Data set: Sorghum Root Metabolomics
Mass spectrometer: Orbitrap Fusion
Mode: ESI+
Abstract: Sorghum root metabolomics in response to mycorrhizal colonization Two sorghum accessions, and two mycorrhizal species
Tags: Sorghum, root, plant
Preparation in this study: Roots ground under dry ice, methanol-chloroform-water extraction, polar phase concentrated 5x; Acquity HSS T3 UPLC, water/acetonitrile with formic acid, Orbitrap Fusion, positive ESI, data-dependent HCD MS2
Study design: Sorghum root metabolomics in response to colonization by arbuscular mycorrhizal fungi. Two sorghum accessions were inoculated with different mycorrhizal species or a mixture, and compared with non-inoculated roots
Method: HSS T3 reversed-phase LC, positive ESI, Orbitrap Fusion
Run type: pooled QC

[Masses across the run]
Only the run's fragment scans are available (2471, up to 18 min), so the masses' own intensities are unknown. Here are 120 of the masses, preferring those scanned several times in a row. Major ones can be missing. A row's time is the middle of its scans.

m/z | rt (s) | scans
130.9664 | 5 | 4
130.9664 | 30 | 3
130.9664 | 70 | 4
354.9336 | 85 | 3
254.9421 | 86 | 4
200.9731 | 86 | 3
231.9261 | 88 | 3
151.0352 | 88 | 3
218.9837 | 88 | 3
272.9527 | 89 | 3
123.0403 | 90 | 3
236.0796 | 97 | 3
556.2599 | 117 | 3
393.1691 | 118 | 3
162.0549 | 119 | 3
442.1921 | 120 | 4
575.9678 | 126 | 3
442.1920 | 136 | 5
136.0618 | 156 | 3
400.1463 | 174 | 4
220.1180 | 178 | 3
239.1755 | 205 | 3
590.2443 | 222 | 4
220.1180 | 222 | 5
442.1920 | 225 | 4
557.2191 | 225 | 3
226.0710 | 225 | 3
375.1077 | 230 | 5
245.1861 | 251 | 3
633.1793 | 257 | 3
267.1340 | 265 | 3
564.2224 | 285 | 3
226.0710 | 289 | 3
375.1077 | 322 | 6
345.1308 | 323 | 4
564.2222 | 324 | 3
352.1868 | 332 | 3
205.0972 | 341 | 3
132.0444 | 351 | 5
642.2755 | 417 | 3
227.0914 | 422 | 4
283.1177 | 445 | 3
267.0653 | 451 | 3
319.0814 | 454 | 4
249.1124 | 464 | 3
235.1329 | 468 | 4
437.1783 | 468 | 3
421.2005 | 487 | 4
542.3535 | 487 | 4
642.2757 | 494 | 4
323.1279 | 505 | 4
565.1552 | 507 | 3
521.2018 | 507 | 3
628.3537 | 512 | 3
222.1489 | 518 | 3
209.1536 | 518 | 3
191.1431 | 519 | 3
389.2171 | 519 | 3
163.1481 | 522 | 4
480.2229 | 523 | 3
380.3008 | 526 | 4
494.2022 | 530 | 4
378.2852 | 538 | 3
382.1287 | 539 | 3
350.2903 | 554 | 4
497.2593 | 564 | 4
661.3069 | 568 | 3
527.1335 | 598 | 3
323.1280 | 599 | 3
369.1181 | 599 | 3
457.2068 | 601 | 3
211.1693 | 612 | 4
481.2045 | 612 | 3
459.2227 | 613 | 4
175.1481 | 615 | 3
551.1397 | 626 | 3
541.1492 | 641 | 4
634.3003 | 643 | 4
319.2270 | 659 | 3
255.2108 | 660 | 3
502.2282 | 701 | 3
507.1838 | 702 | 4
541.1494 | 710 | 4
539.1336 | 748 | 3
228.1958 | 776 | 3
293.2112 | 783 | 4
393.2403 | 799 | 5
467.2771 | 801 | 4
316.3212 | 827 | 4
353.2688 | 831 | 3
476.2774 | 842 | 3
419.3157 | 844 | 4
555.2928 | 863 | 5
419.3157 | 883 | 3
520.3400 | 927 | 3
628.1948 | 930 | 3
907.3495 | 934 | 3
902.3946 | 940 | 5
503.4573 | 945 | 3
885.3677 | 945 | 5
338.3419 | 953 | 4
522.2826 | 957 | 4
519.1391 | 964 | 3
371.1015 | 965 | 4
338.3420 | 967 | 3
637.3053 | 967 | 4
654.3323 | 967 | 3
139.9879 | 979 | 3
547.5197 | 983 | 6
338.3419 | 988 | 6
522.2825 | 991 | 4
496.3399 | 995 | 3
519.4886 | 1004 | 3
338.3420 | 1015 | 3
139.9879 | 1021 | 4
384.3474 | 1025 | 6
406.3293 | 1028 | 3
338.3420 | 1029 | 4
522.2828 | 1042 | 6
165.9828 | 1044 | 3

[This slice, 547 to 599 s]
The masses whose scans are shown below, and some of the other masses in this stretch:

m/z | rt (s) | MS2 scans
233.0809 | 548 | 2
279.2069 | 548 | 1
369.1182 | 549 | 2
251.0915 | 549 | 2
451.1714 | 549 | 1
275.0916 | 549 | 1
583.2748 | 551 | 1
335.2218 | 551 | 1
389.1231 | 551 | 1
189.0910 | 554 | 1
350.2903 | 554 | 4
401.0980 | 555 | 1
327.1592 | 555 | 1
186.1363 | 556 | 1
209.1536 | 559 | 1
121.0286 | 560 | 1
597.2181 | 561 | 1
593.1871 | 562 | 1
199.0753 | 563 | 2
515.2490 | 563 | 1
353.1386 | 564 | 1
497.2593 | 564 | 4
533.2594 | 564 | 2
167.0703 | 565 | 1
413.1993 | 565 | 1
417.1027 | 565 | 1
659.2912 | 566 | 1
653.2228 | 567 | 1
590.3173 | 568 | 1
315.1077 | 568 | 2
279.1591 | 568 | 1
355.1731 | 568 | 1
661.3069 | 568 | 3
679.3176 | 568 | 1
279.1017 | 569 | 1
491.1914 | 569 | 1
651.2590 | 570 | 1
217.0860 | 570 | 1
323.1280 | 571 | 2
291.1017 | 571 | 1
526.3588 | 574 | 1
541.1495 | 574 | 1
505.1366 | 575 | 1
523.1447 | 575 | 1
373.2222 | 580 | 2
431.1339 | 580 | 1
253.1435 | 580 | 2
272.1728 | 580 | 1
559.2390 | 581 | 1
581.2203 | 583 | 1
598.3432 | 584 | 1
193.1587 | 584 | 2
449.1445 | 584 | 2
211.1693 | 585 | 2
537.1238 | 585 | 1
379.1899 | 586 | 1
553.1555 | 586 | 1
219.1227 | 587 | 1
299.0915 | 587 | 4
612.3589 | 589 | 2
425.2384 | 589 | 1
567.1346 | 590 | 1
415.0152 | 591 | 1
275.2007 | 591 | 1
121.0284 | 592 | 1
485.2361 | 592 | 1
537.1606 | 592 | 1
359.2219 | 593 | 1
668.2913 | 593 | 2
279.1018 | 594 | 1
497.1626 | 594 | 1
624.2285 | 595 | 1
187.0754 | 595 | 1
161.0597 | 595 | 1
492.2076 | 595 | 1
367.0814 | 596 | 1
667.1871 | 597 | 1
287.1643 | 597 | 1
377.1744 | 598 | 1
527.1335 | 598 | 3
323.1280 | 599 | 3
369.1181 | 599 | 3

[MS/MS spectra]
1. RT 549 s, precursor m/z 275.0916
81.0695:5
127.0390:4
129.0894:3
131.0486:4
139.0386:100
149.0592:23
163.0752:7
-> Ion C15H15O5+, likely [M+H]+ of C15H14O5; structure open. Confidence 0.98. Class: Flavonoids.
Peaks:
- 81.0695 = C6H9+ loss of C9H6O5
- 131.0486 = C9H7O+ loss of C6H8O4
- 139.0386 = C7H7O3+ loss of C8H8O2
- 149.0592 = C9H9O2+ loss of C6H6O3
- 163.0752 = C10H11O2+ loss of C5H4O3
Possible structures for C15H14O5 [M+H]+ (probability):
- Luteoliflavan, Oc1cc(O)c2c(c1)OC(c1ccc(O)c(O)c1)CC2: 0.12
- Afzelechin, Oc1ccc(C2Oc3cc(O)cc(O)c3CC2O)cc1: 0.12
- something else: 0.76

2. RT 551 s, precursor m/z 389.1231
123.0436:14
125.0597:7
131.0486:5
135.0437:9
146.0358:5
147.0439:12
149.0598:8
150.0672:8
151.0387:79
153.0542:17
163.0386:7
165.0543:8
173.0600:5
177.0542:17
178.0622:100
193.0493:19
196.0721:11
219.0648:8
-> Ion C20H21O8+, likely [M+H]+ of C20H20O8; structure open. Confidence 0.85.
Peaks:
- 123.0436 = C7H7O2+
- 125.0597 = C7H9O2+
- 131.0486 = C9H7O+
- 135.0437 = C8H7O2+
- 147.0439 = C9H7O2+
- 149.0598 = C9H9O2+
- 151.0387 = C8H7O3+
- 153.0542 = C8H9O3+
- 163.0386 = C9H7O3+
- 165.0543 = C9H9O3+
- 173.0600 = C11H9O2+
- 177.0542 = C10H9O3+
- 178.0622 = C10H10O3+•
- 193.0493 = C10H9O4+ loss of C10H12O4
- 196.0721 = C10H12O4+•
- 219.0648 = C12H11O4+ loss of C8H10O4
Possible structures for C20H20O8 [M+H]+ (probability):
- COc1cc(C2Oc3cc(C=CC=O)cc(OC)c3OC2CO)cc(O)c1O: 0.22
- something else: 0.78

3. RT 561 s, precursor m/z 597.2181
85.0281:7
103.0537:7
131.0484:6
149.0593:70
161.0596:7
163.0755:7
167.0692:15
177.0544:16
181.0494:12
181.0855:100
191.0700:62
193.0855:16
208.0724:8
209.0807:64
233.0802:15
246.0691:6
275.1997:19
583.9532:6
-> Ion formula C28H37O14+; adduct and structure open. Confidence 1.00.
Peaks:
- 85.0281 = C4H5O2+
- 103.0537 = C8H7+
- 131.0484 = C9H7O+
- 149.0593 = C9H9O2+
- 161.0596 = C10H9O2+
- 163.0755 = C10H11O2+
- 167.0692 = C9H11O3+
- 177.0544 = C10H9O3+
- 181.0494 = C9H9O4+
- 181.0855 = C10H13O3+
- 191.0700 = C11H11O3+
- 193.0855 = C11H13O3+
- 209.0807 = C11H13O4+
- 233.0802 = C13H13O4+
- 275.1997 = C18H27O2+

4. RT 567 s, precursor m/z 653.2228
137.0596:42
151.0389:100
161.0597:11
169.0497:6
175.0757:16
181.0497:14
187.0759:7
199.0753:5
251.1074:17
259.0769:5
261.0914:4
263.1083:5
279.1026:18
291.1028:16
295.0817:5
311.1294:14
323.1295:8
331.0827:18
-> Tentative composition C34H37O13+. Confidence 0.90.
Peaks:
- 137.0596 = C8H9O2+
- 151.0389 = C8H7O3+
- 161.0597 = C10H9O2+
- 169.0497 = C8H9O4+
- 175.0757 = C11H11O2+
- 181.0497 = C9H9O4+
- 199.0753 = C13H11O2+

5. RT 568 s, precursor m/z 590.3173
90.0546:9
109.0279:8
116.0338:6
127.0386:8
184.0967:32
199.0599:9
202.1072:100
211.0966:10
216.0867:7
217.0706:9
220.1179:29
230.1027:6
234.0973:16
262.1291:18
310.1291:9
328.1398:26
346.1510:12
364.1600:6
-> By mass alone: 127.0386 C6H7O3+, 116.0338 C4H6NO3+, 109.0279 C6H5O2+, 90.0546 C3H8NO2+.

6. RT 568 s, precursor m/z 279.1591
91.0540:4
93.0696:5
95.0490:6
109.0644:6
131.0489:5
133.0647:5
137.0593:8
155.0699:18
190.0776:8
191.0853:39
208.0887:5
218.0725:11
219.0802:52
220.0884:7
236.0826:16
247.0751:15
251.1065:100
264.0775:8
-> Tentative composition C16H23O4+. Some main peaks are unassigned, so the spectrum may be mixed.

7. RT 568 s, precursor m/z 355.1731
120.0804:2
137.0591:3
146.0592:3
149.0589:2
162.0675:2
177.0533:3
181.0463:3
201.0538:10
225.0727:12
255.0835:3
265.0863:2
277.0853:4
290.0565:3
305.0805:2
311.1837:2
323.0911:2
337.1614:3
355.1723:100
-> Likely calcium adduct ion: CaC16H31N2O2S+. Confidence 0.61.

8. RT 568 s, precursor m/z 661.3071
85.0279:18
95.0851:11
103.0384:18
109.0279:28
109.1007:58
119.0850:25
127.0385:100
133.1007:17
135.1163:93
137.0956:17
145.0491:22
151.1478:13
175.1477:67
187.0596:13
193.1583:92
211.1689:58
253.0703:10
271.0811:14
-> Ion C31H49O15+, likely [M+H]+ of C31H48O15; structure open. Confidence 0.81.
Peaks:
- 85.0279 = C4H5O2+
- 95.0851 = C7H11+
- 103.0384 = C4H7O3+
- 109.0279 = C6H5O2+
- 109.1007 = C8H13+
- 119.0850 = C9H11+
- 127.0385 = C6H7O3+
- 133.1007 = C10H13+
- 135.1163 = C10H15+
- 137.0956 = C9H13O+
- 145.0491 = C6H9O4+
- 151.1478 = C11H19+
- 175.1477 = C13H19+
- 187.0596 = C8H11O5+
- 193.1583 = C13H21O+
- 211.1689 = C13H23O2+
- 253.0703 = C12H13O6+
- 271.0811 = C12H15O7+

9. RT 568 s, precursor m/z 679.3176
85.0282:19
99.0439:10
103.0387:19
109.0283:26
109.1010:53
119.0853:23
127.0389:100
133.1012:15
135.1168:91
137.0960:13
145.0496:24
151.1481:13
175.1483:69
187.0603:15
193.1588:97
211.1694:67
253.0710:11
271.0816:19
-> Ion C31H51O16+, likely [M+H]+ of C31H50O16; structure open. Confidence 0.89.
Peaks:
- 85.0282 = C4H5O2+
- 99.0439 = C5H7O2+
- 103.0387 = C4H7O3+
- 109.0283 = C6H5O2+
- 109.1010 = C8H13+
- 119.0853 = C9H11+
- 127.0389 = C6H7O3+
- 133.1012 = C10H13+
- 135.1168 = C10H15+
- 137.0960 = C9H13O+
- 145.0496 = C6H9O4+
- 151.1481 = C11H19+
- 175.1483 = C13H19+
- 187.0603 = C8H11O5+
- 193.1588 = C13H21O+
- 211.1694 = C13H23O2+

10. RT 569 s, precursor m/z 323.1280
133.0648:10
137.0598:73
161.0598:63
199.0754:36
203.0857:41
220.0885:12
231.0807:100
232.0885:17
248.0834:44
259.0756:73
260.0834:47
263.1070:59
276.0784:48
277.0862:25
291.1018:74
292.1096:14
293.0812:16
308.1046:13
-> Ion formula C20H19O4+; adduct and structure open.

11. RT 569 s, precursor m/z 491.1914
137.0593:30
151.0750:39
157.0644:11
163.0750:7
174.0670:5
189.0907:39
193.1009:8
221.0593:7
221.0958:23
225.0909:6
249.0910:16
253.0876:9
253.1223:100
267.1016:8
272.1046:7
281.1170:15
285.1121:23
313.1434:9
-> Tentative composition C25H31O10+. Confidence 0.78.
Peaks:
- 137.0593 = C8H9O2+
- 151.0750 = C9H11O2+
- 157.0644 = C11H9O+
- 163.0750 = C10H11O2+
- 189.0907 = C12H13O2+
- 193.1009 = C15H13+
- 221.0593 = C15H9O2+
- 221.0958 = C16H13O+
- 225.0909 = C15H13O2+
- 249.0910 = C17H13O2+
- 253.1223 = C17H17O2+
- 267.1016 = C17H15O3+
- 281.1170 = C18H17O3+
- 285.1121 = C17H17O4+
- 313.1434 = C19H21O4+ loss of C6H10O6

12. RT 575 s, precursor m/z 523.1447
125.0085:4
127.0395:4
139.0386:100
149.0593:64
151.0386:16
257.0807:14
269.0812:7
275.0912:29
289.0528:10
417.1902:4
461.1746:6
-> Ion C24H27O13+, likely [M+H]+ of C24H26O13; structure open. Confidence 0.95. Class: Flavonoids.
Peaks:
- 127.0395 = C6H7O3+
- 139.0386 = C7H7O3+
- 149.0593 = C9H9O2+
- 151.0386 = C8H7O3+
- 257.0807 = C15H13O4+
- 275.0912 = C15H15O5+
Possible structures for C24H26O13 [M+H]+ (probability):
- O=C(O)CC(=O)OCC1OC(Oc2cc(O)c3c(c2)OC(c2ccc(O)cc2)C(O)C3)C(O)C(O)C1O (in silico): 0.13
- O=C(O)CC(=O)OCC1OC(OC2Cc3c(O)cc(O)cc3OC2c2ccc(O)cc2)C(O)C(O)C1O (in silico): 0.04
- something else: 0.83

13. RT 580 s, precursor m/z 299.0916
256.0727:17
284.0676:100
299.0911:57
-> Ion formula C17H15O5+; adduct and structure open. Confidence 1.00.
Peaks:
- 256.0727 = C15H12O4+•
- 284.0676 = C16H12O5+•
- 299.0911 = C17H15O5+ (precursor)

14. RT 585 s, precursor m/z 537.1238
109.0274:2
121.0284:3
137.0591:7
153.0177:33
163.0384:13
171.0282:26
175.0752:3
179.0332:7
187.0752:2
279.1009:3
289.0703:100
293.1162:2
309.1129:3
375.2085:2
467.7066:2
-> Ion C24H25O14+, likely [M+H]+ of C24H24O14; structure open. Confidence 0.97. Class: Flavonoids.
Peaks:
- 137.0591 = C8H9O2+
- 153.0177 = C7H5O4+
- 163.0384 = C9H7O3+
- 171.0282 = C7H7O5+
- 179.0332 = C9H7O4+
- 289.0703 = C15H13O6+
Possible structures for C24H24O14 [M+H]+ (probability):
- O=C(O)CC(=O)OCC1OC(Oc2cc(O)c3c(c2)OC(c2ccc(O)c(O)c2)CC3=O)C(O)C(O)C1O: 0.45
- O=C(O)CC(=O)OCC1OC(Oc2ccc3c(c2O)OC(c2ccc(O)c(O)c2)CC3=O)C(O)C(O)C1O (in silico): 0.05
- O=C(O)CC(=O)OCC1OC(Oc2ccc(C3CC(=O)c4c(O)cc(O)cc4O3)cc2O)C(O)C(O)C1O (in silico): 0.03
- something else: 0.47

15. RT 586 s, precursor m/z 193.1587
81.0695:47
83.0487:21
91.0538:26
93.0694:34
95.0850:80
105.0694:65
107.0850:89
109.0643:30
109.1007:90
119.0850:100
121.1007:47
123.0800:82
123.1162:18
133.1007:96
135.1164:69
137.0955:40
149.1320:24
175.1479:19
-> Ion formula C13H21O+; adduct and structure open. Confidence 1.00.
Peaks:
- 81.0695 = C6H9+ loss of C7H12O
- 83.0487 = C5H7O+ loss of C8H14
- 91.0538 = C7H7+ loss of C6H14O
- 93.0694 = C7H9+ loss of C6H12O
- 95.0850 = C7H11+ loss of C6H10O
- 105.0694 = C8H9+ loss of C5H12O
- 107.0850 = C8H11+ loss of C5H10O
- 109.0643 = C7H9O+ loss of C6H12
- 109.1007 = C8H13+ loss of C5H8O
- 119.0850 = C9H11+ loss of C4H10O
- 121.1007 = C9H13+ loss of C4H8O
- 123.0800 = C8H11O+ loss of C5H10
- 123.1162 = C9H15+ loss of C4H6O
- 133.1007 = C10H13+ loss of C3H8O
- 135.1164 = C10H15+ loss of C3H6O
- 137.0955 = C9H13O+ loss of C4H8
- 149.1320 = C11H17+ loss of C2H4O
- 175.1479 = C13H19+ loss of H2O

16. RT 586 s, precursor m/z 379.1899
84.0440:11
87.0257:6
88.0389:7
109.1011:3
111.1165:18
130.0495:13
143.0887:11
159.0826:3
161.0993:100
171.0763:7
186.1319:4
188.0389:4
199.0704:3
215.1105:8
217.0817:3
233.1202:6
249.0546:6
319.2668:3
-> Ion C16H31N2O6S+, likely [M+H]+ of C16H30N2O6S; structure open. Confidence 0.97. Class: Carboxylic acids and derivatives.
Peaks:
- 84.0440 = C4H6NO+
- 87.0257 = C4H7S+
- 88.0389 = C3H6NO2+
- 111.1165 = C8H15+
- 130.0495 = C5H8NO3+
- 143.0887 = C8H15S+
- 161.0993 = C8H17OS+
- 171.0763 = C7H11N2O3+
- 233.1202 = C11H21O3S+ loss of C5H10N2O3

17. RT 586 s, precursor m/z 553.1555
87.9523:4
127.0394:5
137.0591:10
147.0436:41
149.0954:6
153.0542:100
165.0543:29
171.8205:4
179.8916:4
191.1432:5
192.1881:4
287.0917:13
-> Ion formula C25H29O14+; adduct and structure open. Confidence 1.00.
Peaks:
- 127.0394 = C6H7O3+
- 137.0591 = C8H9O2+
- 147.0436 = C9H7O2+
- 149.0954 = C10H13O+
- 153.0542 = C8H9O3+
- 165.0543 = C9H9O3+
- 191.1432 = C13H19O+

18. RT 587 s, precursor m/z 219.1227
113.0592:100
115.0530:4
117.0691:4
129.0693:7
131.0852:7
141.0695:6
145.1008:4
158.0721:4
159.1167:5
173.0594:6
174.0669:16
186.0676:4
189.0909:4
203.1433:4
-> Ion C10H19O5+, likely [M+H]+ of C10H18O5; structure open. Confidence 0.99.
Peaks:
- 113.0592 = C6H9O2+ loss of C4H10O3
- 117.0691 = C9H9+
- 129.0693 = C10H9+
Possible structures for C10H18O5 [M+H]+ (probability):
- 2-[2-(2-hydroxyethoxy)ethoxy]ethyl 2-methylprop-2-enoate, C=C(C)C(=O)OCCOCCOCCO: 0.09
- O=C(OCCOCCOCCO)C1CC1 (in silico): 0.05
- something else: 0.86

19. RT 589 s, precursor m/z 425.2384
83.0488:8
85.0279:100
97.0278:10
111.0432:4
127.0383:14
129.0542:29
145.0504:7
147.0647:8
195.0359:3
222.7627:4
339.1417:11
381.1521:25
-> Ion C19H37O10+, likely [M+H]+ of C19H36O10; structure open. Confidence 0.95.
Peaks:
- 83.0488 = C5H7O+
- 85.0279 = C4H5O2+
- 97.0278 = C5H5O2+
- 111.0432 = C6H7O2+
- 127.0383 = C6H7O3+
- 129.0542 = C6H9O3+
- 147.0647 = C6H11O4+

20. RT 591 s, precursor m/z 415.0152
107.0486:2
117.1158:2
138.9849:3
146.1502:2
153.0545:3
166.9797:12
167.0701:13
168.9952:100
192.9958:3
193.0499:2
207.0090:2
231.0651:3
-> Candidate ion formulas, none certain: C19H12ClN2O5S+ 0.08. By mass alone: 167.0701 C9H11O3+.

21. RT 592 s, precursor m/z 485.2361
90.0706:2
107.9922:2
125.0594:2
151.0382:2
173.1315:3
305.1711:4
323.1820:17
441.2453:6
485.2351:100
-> Ion C22H38NaO10+, likely [M+Na]+ of C22H38O10; structure open. Confidence 0.96.
Peaks:
- 125.0594 = C7H9O2+
- 151.0382 = C8H7O3+
- 173.1315 = C13H17+
- 305.1711 = C16H26NaO4+ loss of C6H12O6
- 323.1820 = C16H28NaO5+ loss of C6H10O5
- 441.2453 = C21H38NaO8+ loss of CO2
- 485.2351 = C22H38NaO10+ (precursor)

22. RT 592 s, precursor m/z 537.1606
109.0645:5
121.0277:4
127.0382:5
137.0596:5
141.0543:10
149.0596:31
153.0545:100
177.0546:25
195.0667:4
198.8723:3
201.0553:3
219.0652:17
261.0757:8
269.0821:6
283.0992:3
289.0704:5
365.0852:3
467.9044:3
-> Ion C25H29O13+, likely [M+H]+ of C25H28O13; structure open. Confidence 0.92.
Peaks:
- 109.0645 = C7H9O+
- 121.0277 = C7H5O2+
- 127.0382 = C6H7O3+
- 137.0596 = C8H9O2+
- 141.0543 = C7H9O3+
- 149.0596 = C9H9O2+
- 153.0545 = C8H9O3+
- 177.0546 = C10H9O3+
- 219.0652 = C12H11O4+
- 261.0757 = C14H13O5+
- 289.0704 = C15H13O6+

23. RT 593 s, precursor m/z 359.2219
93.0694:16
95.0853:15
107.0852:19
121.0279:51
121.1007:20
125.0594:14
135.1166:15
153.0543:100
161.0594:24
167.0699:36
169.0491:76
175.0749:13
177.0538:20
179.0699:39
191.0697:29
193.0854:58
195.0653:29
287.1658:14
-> Ion formula C22H31O4+; adduct and structure open. Confidence 1.00.
Peaks:
- 93.0694 = C7H9+
- 95.0853 = C7H11+
- 107.0852 = C8H11+
- 121.0279 = C7H5O2+
- 121.1007 = C9H13+
- 125.0594 = C7H9O2+
- 135.1166 = C10H15+
- 153.0543 = C8H9O3+
- 161.0594 = C10H9O2+ loss of C12H22O2
- 167.0699 = C9H11O3+ loss of C13H20O
- 169.0491 = C8H9O4+ loss of C14H22
- 175.0749 = C11H11O2+ loss of C11H20O2
- 177.0538 = C10H9O3+ loss of C12H22O
- 179.0699 = C10H11O3+ loss of C12H20O
- 191.0697 = C11H11O3+ loss of C11H20O
- 193.0854 = C11H13O3+ loss of C11H18O
- 195.0653 = C10H11O4+ loss of C12H20

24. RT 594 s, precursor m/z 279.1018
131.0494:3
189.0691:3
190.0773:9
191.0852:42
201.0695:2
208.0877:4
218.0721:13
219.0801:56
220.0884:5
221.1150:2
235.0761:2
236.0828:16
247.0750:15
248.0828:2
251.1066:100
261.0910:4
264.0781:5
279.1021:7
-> Ion formula C18H15O3+; adduct and structure open. Confidence 1.00.
Peaks:
- 191.0852 = C15H11+ loss of C3H4O3
- 218.0721 = C16H10O+•
- 219.0801 = C16H11O+ loss of C2H4O2
- 236.0828 = C16H12O2+•
- 247.0750 = C17H11O2+ loss of CH4O
- 251.1066 = C17H15O2+ loss of CO
- 279.1021 = C18H15O3+ (precursor)

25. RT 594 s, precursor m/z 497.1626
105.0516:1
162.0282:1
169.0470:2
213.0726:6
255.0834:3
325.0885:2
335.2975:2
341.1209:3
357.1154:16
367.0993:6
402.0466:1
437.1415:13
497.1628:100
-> Ion C21H30NaO12+, likely [M+Na]+ of C21H30O12; structure open. Confidence 0.99.
Peaks:
- 169.0470 = C6H10NaO4+
- 213.0726 = C8H14NaO5+
- 255.0834 = C10H16NaO6+
- 325.0885 = C13H18NaO8+ loss of C8H12O4
- 357.1154 = C14H22NaO9+ loss of C7H8O3
- 367.0993 = C15H20NaO9+ loss of C6H10O3
- 437.1415 = C19H26NaO10+ loss of C2H4O2
- 497.1628 = C21H30NaO12+ (precursor)

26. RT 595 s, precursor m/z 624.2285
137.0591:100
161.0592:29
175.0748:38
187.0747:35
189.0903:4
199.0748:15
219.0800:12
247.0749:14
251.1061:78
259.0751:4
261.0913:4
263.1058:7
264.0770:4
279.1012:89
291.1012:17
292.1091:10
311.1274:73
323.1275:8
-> Ion C29H38NO14+, likely [M+NH4]+ of C29H34O14; structure open. Confidence 0.91.
Peaks:
- 137.0591 = C8H9O2+
- 161.0592 = C10H9O2+
- 175.0748 = C11H11O2+
- 187.0747 = C12H11O2+
- 189.0903 = C12H13O2+
- 199.0748 = C13H11O2+
- 219.0800 = C16H11O+
- 247.0749 = C17H11O2+
- 251.1061 = C17H15O2+
- 259.0751 = C18H11O2+
- 263.1058 = C18H15O2+
- 279.1012 = C18H15O3+
- 291.1012 = C19H15O3+
- 311.1274 = C19H19O4+
- 323.1275 = C20H19O4+
Possible structures for C29H34O14 [M+NH4]+ (probability):
- COc1cc(C2Oc3c(OC)cc(C=CCOC4OC(COC(=O)CC(=O)O)C(O)C(O)C4O)cc3C2CO)ccc1O (in silico): 0.10
- something else: 0.90

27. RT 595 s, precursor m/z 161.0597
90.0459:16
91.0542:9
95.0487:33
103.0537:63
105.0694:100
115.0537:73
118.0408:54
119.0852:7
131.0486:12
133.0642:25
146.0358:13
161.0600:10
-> Ion formula C10H9O2+; adduct and structure open. Confidence 1.00.
Peaks:
- 90.0459 = C7H6+•
- 91.0542 = C7H7+ loss of C3H2O2
- 95.0487 = C6H7O+ loss of C4H2O
- 103.0537 = C8H7+ loss of C2H2O2
- 105.0694 = C8H9+ loss of C2O2
- 115.0537 = C9H7+ loss of CH2O2
- 118.0408 = C8H6O+•
- 131.0486 = C9H7O+ loss of CH2O
- 133.0642 = C9H9O+ loss of CO
- 146.0358 = C9H6O2+•
- 161.0600 = C10H9O2+ (precursor)

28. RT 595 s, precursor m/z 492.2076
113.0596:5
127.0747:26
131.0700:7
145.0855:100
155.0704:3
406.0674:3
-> Appears at about the same time as scan 25, and together they fit one molecule, C21H30O12, as [M+Na]+ there and [M+NH4]+ here. The ion is then C21H34NO12+.
Peaks:
- 113.0596 = C6H9O2+
- 127.0747 = C7H11O2+
- 131.0700 = C6H11O3+
- 145.0855 = C7H13O3+

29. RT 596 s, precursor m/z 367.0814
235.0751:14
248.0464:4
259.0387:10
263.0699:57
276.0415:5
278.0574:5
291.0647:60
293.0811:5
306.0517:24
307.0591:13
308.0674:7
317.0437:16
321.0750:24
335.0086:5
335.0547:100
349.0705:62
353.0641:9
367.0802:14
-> Ion formula C20H15O7+; adduct and structure open. Confidence 1.00.
Peaks:
- 235.0751 = C16H11O2+ loss of C4H4O5
- 263.0699 = C17H11O3+ loss of C3H4O4
- 291.0647 = C18H11O4+ loss of C2H4O3
- 306.0517 = C18H10O5+•
- 307.0591 = C18H11O5+ loss of C2H4O2
- 321.0750 = C19H13O5+ loss of CH2O2
- 335.0547 = C19H11O6+ loss of CH4O
- 349.0705 = C20H13O6+ loss of H2O
- 353.0641 = C19H13O7+ loss of CH2
- 367.0802 = C20H15O7+ (precursor)

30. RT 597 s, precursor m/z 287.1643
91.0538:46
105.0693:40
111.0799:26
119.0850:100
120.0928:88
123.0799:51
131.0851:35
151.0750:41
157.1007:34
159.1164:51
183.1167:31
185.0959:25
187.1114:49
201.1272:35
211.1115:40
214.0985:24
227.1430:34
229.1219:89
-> Ion formula C18H23O3+; adduct and structure open. Confidence 0.98.
Peaks:
- 91.0538 = C7H7+ loss of C11H16O3
- 105.0693 = C8H9+ loss of C10H14O3
- 111.0799 = C7H11O+ loss of C11H12O2
- 119.0850 = C9H11+ loss of C9H12O3
- 120.0928 = C9H12+•
- 123.0799 = C8H11O+ loss of C10H12O2
- 131.0851 = C10H11+ loss of C8H12O3
- 151.0750 = C9H11O2+ loss of C9H12O
- 157.1007 = C12H13+ loss of C6H10O3
- 159.1164 = C12H15+ loss of C6H8O3
- 183.1167 = C14H15+ loss of C4H8O3
- 185.0959 = C13H13O+ loss of C5H10O2
- 187.1114 = C13H15O+ loss of C5H8O2
- 201.1272 = C14H17O+ loss of C4H6O2
- 211.1115 = C15H15O+ loss of C3H8O2
- 214.0985 = C14H14O2+•
- 227.1430 = C16H19O+ loss of C2H4O2
- 229.1219 = C15H17O2+ loss of C3H6O

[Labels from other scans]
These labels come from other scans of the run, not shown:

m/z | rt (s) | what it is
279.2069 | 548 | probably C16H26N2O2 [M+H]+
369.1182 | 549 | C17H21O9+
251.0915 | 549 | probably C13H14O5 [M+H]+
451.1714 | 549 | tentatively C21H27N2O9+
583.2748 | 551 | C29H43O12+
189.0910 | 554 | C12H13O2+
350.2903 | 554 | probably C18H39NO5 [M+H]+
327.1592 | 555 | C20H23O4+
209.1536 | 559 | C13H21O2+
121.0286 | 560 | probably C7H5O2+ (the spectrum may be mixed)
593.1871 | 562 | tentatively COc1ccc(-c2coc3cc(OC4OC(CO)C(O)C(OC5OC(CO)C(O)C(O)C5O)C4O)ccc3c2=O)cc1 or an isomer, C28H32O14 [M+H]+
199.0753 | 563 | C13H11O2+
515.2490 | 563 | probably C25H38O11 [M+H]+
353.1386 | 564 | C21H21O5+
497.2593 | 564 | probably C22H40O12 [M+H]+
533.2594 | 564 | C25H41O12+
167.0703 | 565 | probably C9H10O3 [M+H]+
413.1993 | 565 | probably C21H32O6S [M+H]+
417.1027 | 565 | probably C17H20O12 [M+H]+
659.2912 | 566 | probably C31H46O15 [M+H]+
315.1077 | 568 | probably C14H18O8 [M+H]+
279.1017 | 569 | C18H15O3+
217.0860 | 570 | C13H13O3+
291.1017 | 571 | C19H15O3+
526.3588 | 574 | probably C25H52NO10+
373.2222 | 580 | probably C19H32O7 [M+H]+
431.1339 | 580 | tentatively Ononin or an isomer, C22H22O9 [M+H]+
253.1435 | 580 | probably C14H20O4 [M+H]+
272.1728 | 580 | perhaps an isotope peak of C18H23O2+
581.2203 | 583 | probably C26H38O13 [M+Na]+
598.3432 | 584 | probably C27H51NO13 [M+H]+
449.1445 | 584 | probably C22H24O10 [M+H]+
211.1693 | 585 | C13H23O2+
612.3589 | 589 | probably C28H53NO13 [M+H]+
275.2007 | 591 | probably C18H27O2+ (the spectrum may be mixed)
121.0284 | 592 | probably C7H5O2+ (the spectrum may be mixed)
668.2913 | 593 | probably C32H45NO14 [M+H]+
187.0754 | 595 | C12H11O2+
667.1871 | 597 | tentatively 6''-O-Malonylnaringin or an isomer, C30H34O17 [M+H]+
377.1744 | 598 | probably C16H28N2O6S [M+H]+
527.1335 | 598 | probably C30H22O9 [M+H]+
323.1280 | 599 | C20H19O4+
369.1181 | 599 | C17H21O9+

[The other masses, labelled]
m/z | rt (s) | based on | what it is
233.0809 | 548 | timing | probably [M+H-H2O]+ of the molecule that gives 251.0915 (C13H14O5)
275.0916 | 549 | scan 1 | probably C15H14O5 [M+H]+
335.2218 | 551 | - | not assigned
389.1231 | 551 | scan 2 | probably C20H20O8 [M+H]+
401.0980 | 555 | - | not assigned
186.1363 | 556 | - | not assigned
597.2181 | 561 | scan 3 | C28H37O14+
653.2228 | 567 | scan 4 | tentatively C34H37O13+
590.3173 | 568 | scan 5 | not assigned
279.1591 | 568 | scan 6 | tentatively C16H23O4+ (the spectrum may be mixed)
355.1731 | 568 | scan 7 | probably a calcium adduct ion
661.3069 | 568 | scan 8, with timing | probably [M+H-H2O]+ of the molecule that gives 679.3176 (C31H50O16)
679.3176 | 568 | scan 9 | probably C31H50O16 [M+H]+
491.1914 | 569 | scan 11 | tentatively C25H31O10+
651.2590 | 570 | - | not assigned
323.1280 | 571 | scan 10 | probably C20H19O4+
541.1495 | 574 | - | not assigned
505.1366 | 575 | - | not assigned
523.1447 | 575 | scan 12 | probably C24H26O13 [M+H]+
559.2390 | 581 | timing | probably [M+H]+ of the molecule that gives 581.2203 (C26H38O13)
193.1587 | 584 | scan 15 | C13H21O+
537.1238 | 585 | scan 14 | probably C24H24O14 [M+H]+
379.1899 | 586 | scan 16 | probably C16H30N2O6S [M+H]+
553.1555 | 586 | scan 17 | C25H29O14+
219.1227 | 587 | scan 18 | probably C10H18O5 [M+H]+
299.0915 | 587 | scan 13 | C17H15O5+
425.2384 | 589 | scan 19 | probably C19H36O10 [M+H]+
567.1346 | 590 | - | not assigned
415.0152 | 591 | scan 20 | not assigned
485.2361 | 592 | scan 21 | probably C22H38O10 [M+Na]+
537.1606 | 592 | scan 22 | probably C25H28O13 [M+H]+
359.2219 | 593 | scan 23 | C22H31O4+
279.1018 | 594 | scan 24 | C18H15O3+
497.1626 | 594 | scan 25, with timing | probably [M+Na]+ of the molecule that gives 492.2076 (C21H30O12)
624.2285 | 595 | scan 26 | probably C29H34O14 [M+NH4]+
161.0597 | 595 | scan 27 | C10H9O2+
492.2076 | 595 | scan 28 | probably C21H30O12 [M+NH4]+
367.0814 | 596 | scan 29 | C20H15O7+
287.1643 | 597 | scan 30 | C18H23O3+

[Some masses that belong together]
- At 549 s, 2 masses probably come from one molecule, C13H14O5: 251.0915 [M+H]+ and 233.0809 [M+H-H2O]+.
- At 568 s, 2 masses probably come from one molecule, C31H50O16: 679.3176 [M+H]+ and 661.3069 [M+H-H2O]+.
- At 583 s, 2 masses probably come from one molecule, C26H38O13: 581.2203 [M+Na]+ and 559.2390 [M+H]+.
- At 595 s, 2 masses probably come from one molecule, C21H30O12: 492.2076 [M+NH4]+ and 497.1626 [M+Na]+.